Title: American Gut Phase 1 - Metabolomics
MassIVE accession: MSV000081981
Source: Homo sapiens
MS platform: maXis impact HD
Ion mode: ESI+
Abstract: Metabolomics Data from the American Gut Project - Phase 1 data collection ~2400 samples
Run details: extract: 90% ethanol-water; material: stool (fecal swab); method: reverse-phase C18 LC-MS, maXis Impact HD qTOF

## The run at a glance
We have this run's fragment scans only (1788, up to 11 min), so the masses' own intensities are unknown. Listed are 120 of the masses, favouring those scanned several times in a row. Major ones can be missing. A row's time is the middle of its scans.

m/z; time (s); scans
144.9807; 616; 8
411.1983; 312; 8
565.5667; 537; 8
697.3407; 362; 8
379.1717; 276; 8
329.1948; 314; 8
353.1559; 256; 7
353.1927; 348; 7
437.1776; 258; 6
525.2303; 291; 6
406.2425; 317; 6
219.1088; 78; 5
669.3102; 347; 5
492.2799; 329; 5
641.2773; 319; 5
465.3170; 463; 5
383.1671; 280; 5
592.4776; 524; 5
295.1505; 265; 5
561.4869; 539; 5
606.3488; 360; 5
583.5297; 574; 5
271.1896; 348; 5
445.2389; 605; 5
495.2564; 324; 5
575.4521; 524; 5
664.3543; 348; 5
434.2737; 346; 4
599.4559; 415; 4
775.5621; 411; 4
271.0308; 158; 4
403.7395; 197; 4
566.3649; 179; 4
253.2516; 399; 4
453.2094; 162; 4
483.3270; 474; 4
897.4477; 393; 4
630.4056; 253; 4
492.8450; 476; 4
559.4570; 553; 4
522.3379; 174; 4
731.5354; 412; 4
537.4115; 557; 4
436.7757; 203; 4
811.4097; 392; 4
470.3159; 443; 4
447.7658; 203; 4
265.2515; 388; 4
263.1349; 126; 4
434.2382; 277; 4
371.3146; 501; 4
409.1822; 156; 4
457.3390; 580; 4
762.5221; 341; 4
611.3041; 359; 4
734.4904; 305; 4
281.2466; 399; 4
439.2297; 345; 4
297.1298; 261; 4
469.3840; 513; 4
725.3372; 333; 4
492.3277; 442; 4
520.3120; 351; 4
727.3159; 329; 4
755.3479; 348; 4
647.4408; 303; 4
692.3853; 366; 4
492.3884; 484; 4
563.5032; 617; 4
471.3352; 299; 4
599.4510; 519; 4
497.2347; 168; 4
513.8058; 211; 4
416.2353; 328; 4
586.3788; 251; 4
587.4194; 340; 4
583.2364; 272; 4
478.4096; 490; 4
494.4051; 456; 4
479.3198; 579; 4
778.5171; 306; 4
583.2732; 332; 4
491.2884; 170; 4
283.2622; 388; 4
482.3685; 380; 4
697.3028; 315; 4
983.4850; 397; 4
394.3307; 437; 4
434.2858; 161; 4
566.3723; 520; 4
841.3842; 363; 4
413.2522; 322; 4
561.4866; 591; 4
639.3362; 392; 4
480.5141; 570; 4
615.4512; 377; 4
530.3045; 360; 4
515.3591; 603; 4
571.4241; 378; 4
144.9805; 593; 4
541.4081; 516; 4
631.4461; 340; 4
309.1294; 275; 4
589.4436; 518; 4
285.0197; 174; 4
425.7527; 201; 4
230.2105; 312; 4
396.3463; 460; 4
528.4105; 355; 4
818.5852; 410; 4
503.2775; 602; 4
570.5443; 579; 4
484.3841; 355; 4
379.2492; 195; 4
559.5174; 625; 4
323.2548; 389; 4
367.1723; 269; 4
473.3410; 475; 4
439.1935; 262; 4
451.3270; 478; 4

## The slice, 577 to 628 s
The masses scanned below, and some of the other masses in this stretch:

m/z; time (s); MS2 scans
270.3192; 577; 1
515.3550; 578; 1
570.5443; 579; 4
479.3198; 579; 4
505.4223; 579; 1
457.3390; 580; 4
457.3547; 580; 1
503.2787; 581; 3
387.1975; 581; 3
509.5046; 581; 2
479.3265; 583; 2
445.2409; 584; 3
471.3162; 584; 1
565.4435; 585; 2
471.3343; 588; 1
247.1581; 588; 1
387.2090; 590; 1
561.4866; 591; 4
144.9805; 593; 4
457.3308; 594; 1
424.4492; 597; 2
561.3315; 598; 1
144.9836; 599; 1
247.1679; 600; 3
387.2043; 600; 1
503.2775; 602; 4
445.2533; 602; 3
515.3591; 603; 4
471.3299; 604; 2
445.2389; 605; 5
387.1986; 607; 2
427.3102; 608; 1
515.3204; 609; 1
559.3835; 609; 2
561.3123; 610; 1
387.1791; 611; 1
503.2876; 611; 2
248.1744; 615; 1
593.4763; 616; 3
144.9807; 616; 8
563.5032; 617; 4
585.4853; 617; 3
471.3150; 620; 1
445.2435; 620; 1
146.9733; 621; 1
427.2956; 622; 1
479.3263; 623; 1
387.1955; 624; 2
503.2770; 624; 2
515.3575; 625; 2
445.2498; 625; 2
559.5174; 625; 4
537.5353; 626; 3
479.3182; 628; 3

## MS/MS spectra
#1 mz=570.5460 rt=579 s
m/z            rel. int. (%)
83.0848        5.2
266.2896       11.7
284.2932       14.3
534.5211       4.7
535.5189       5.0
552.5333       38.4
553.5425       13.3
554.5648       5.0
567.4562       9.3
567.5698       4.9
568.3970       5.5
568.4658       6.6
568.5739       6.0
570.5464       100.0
Ion C35H72NO4+, likely [M+H]+ of C35H71NO4; structure open. Estimated probability 0.71.
Assigned peaks: 570.5464 C35H72NO4+ precursor | 552.5333 C35H70NO3+ (H2O lost) | 534.5211 C35H68NO2+ (2 H2O lost) | 284.2932 C18H38NO+ | 83.0848 C6H11+

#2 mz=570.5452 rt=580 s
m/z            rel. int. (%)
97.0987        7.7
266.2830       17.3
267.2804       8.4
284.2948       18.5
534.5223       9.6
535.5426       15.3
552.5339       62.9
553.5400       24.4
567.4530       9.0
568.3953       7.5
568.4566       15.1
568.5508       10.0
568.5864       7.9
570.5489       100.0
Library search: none. Ranked ion formulas (unconfirmed): C35H72NO4+ 0.94. Top candidate: [M+H]+ of C35H71NO4. Assuming C35H72NO4+: assigned product ions: 552.5339 C35H70NO3+, 534.5223 C35H68NO2+, 284.2948 C18H38NO+, 266.2830 C18H36N+. Precursor loses H2O to 552.5339, 2 H2O to 534.5223.

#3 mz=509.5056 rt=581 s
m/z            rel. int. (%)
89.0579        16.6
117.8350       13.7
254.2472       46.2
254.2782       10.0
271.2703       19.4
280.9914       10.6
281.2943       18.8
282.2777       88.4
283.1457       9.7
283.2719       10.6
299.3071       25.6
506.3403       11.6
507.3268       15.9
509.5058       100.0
Best ion formula, uncertain: C32H65N2O2+. A better scan would help confirm this.

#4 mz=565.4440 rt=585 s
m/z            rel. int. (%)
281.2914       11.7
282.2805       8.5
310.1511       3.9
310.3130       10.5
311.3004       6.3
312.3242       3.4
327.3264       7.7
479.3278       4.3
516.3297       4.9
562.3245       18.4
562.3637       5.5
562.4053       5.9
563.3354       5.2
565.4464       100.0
Best ion formula, uncertain: C32H62NaO6+. This ion alone may not settle the call.

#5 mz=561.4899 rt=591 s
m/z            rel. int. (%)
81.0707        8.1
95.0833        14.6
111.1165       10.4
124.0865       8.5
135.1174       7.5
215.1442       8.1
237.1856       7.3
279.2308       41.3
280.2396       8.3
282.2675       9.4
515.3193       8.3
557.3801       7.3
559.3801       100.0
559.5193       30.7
Best ion formula, uncertain: C36H65O4+. A better scan would help confirm this.

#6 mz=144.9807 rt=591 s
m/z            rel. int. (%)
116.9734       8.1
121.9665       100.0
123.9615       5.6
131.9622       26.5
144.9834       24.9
Likely inorganic or metal-containing ion. Estimated probability 0.80.

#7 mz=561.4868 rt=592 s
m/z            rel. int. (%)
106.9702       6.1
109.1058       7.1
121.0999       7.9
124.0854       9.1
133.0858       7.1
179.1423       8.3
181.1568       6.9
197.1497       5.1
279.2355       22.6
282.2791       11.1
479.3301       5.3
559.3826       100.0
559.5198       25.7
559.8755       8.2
Best ion formula, uncertain: C36H65O4+. A better scan would help confirm this. Much of the strong signal is not assigned to this ion.

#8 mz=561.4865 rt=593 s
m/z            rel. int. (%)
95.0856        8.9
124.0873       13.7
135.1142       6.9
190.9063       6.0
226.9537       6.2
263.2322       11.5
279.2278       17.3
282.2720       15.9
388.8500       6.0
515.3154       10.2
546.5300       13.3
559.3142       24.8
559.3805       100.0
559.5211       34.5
Best ion formula, uncertain: C36H65O4+. A better scan would help confirm this. Much of the strong signal is not assigned to this ion.

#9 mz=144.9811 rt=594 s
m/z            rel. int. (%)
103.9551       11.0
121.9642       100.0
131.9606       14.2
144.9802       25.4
Likely inorganic or metal-containing ion. Estimated probability 0.80.

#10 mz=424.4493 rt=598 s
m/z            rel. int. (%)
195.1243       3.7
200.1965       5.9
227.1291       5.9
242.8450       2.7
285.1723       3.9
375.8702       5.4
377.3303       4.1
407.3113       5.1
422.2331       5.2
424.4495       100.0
Best ion formula, uncertain: C28H58NO+. A better scan would help confirm this.

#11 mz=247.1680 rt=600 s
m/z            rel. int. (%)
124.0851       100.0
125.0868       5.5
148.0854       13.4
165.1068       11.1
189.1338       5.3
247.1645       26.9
Best ion formula, uncertain: C12H19N6+. A better scan would help confirm this. Much of the strong signal is not assigned to this ion.

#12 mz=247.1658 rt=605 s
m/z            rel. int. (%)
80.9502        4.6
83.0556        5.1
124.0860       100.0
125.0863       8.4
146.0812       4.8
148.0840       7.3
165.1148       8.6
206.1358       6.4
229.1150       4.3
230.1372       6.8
Best ion formula, uncertain: C12H19N6+. A better scan would help confirm this. Estimated probability 0.89.
Assigned peaks: 124.0860 C6H10N3+

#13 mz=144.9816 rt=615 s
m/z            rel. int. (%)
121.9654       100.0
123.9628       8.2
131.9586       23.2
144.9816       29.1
Likely inorganic or metal-containing ion. Estimated probability 0.80.

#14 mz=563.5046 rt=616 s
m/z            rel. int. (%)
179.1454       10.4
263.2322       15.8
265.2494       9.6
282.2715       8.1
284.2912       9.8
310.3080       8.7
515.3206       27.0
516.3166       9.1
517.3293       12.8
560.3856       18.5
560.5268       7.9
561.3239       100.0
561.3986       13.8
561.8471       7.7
Composition C36H67O4+; not identified further. A better scan would help confirm this. Much of the strong signal is not assigned to this ion.

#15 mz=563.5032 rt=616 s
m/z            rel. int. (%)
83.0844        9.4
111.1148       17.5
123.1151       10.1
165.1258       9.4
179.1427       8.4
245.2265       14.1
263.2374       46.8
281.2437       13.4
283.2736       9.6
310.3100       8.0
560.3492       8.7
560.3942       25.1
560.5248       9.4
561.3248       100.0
Best ion formula, uncertain: C36H67O4+. Much of the strong signal is not assigned to this ion.

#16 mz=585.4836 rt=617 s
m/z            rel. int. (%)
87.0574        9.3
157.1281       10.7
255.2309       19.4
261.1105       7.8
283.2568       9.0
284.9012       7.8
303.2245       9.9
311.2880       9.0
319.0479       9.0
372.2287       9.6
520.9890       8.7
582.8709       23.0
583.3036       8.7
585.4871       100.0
Best ion formula, uncertain: C38H65O4+. A better scan would help confirm this.

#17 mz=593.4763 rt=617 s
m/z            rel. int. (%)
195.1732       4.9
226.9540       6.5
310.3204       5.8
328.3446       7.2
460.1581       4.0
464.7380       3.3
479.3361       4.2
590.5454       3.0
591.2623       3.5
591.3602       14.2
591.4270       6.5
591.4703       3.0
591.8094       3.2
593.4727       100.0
Best ion formula, uncertain: C36H65O6+. A better scan would help confirm this.

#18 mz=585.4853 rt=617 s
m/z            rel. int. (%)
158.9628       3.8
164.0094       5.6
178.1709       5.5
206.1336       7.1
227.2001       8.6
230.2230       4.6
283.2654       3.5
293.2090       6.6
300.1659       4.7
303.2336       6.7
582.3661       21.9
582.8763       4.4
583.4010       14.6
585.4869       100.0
Best ion formula, uncertain: C38H65O4+. A better scan would help confirm this.

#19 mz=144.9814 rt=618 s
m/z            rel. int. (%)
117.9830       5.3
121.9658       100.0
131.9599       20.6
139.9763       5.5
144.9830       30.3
Likely inorganic or metal-containing ion. Estimated probability 0.80.

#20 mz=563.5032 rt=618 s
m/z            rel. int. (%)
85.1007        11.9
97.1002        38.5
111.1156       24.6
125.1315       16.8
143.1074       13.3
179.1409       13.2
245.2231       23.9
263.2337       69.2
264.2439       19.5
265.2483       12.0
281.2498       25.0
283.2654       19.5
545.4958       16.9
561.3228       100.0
Composition C36H67O4+; not identified further. A better scan would help confirm this. Much of the strong signal is not assigned to this ion.

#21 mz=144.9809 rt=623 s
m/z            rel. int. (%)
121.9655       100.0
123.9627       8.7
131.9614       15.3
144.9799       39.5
Likely inorganic or metal-containing ion. Estimated probability 0.80.

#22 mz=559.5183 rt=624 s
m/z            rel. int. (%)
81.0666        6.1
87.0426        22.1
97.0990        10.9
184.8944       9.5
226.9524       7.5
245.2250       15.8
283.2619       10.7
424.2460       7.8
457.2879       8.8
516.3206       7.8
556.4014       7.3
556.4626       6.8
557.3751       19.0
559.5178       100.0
Best ion formula, uncertain: C34H68N2NaO2+. This ion alone may not settle the call.

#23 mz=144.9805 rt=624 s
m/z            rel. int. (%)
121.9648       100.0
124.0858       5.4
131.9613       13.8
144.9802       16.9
Best ion formula, uncertain: C2H7ClO3P+. A better scan would help confirm this. Much of the strong signal is not assigned to this ion.

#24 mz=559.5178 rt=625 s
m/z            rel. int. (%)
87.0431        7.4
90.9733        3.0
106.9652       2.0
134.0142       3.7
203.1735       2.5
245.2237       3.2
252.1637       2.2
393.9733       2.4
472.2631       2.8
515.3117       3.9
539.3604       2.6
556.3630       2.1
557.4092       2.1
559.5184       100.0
Best ion formula, uncertain: C34H68N2NaO2+. This ion alone may not settle the call.

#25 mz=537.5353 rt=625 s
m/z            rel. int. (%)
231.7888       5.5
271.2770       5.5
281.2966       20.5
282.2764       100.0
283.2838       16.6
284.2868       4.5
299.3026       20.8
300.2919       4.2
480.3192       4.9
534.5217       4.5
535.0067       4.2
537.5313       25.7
Composition C34H69N2O2+; not identified further. A better scan would help confirm this.

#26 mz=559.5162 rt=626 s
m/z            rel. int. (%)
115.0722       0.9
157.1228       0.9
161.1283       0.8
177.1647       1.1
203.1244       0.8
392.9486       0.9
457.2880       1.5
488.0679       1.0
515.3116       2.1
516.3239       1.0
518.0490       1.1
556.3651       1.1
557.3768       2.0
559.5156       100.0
Best ion formula, uncertain: C34H68N2NaO2+. This ion alone may not settle the call.

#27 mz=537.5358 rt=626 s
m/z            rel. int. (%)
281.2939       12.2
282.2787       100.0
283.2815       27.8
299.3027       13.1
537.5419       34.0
Tentatively N-[2-(hexadecanoylamino)ethyl]hexadecanamide, CCCCCCCCCCCCCCCC(=O)NCCNC(=O)CCCCCCCCCCCCCCC or a related isomer (C34H68N2O2, [M+H]+). A better scan would help confirm this. Estimated probability 0.63.
Assigned peaks: 282.2787 C18H36NO+ | 281.2939 C18H37N2+

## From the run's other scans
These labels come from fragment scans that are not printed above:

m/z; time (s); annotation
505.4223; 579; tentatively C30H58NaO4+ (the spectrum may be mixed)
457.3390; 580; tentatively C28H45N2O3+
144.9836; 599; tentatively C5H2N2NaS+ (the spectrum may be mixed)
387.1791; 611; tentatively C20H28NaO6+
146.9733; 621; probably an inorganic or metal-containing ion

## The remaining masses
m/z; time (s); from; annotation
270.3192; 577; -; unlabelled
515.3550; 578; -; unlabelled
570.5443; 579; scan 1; probably C35H71NO4 [M+H]+
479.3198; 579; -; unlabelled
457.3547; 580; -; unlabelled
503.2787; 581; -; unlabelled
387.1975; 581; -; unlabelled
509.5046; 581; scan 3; tentatively C32H65N2O2+
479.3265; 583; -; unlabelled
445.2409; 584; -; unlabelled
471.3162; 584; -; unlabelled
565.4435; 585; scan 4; tentatively C32H62NaO6+
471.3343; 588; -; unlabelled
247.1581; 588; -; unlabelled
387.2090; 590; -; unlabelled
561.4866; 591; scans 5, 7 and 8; tentatively C36H65O4+
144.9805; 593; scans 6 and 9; probably an inorganic or metal-containing ion
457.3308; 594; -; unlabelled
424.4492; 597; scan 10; tentatively C28H58NO+
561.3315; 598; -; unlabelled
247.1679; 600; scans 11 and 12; tentatively C12H19N6+ (the spectrum may be mixed)
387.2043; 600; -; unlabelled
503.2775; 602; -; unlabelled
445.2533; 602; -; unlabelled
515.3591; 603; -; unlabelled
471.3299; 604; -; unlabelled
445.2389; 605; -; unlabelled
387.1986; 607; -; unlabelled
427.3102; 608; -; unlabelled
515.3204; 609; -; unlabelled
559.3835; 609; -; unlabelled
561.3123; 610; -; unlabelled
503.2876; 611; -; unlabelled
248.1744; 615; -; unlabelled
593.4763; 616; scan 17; tentatively C36H65O6+
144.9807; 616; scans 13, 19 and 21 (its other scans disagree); probably an inorganic or metal-containing ion
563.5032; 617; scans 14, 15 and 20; probably C36H67O4+ (the spectrum may be mixed)
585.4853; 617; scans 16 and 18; tentatively C38H65O4+
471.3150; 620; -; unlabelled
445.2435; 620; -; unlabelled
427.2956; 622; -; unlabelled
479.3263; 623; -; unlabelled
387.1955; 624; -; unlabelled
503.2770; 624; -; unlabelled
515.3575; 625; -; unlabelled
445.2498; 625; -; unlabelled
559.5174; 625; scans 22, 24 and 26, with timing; probably [M+Na]+ of the molecule that gives 537.5353 (tentatively N-[2-(hexadecanoylamino)ethyl]hexadecanamide or an isomer), usually a lab contaminant
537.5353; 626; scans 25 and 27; tentatively N-[2-(hexadecanoylamino)ethyl]hexadecanamide or an isomer, C34H68N2O2 [M+H]+, usually a lab contaminant
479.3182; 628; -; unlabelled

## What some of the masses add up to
- At 626 s, 2 masses probably come from one molecule, tentatively N-[2-(hexadecanoylamino)ethyl]hexadecanamide or an isomer (C34H68N2O2), usually a lab contaminant: 537.5353 [M+H]+ and 559.5174 [M+Na]+.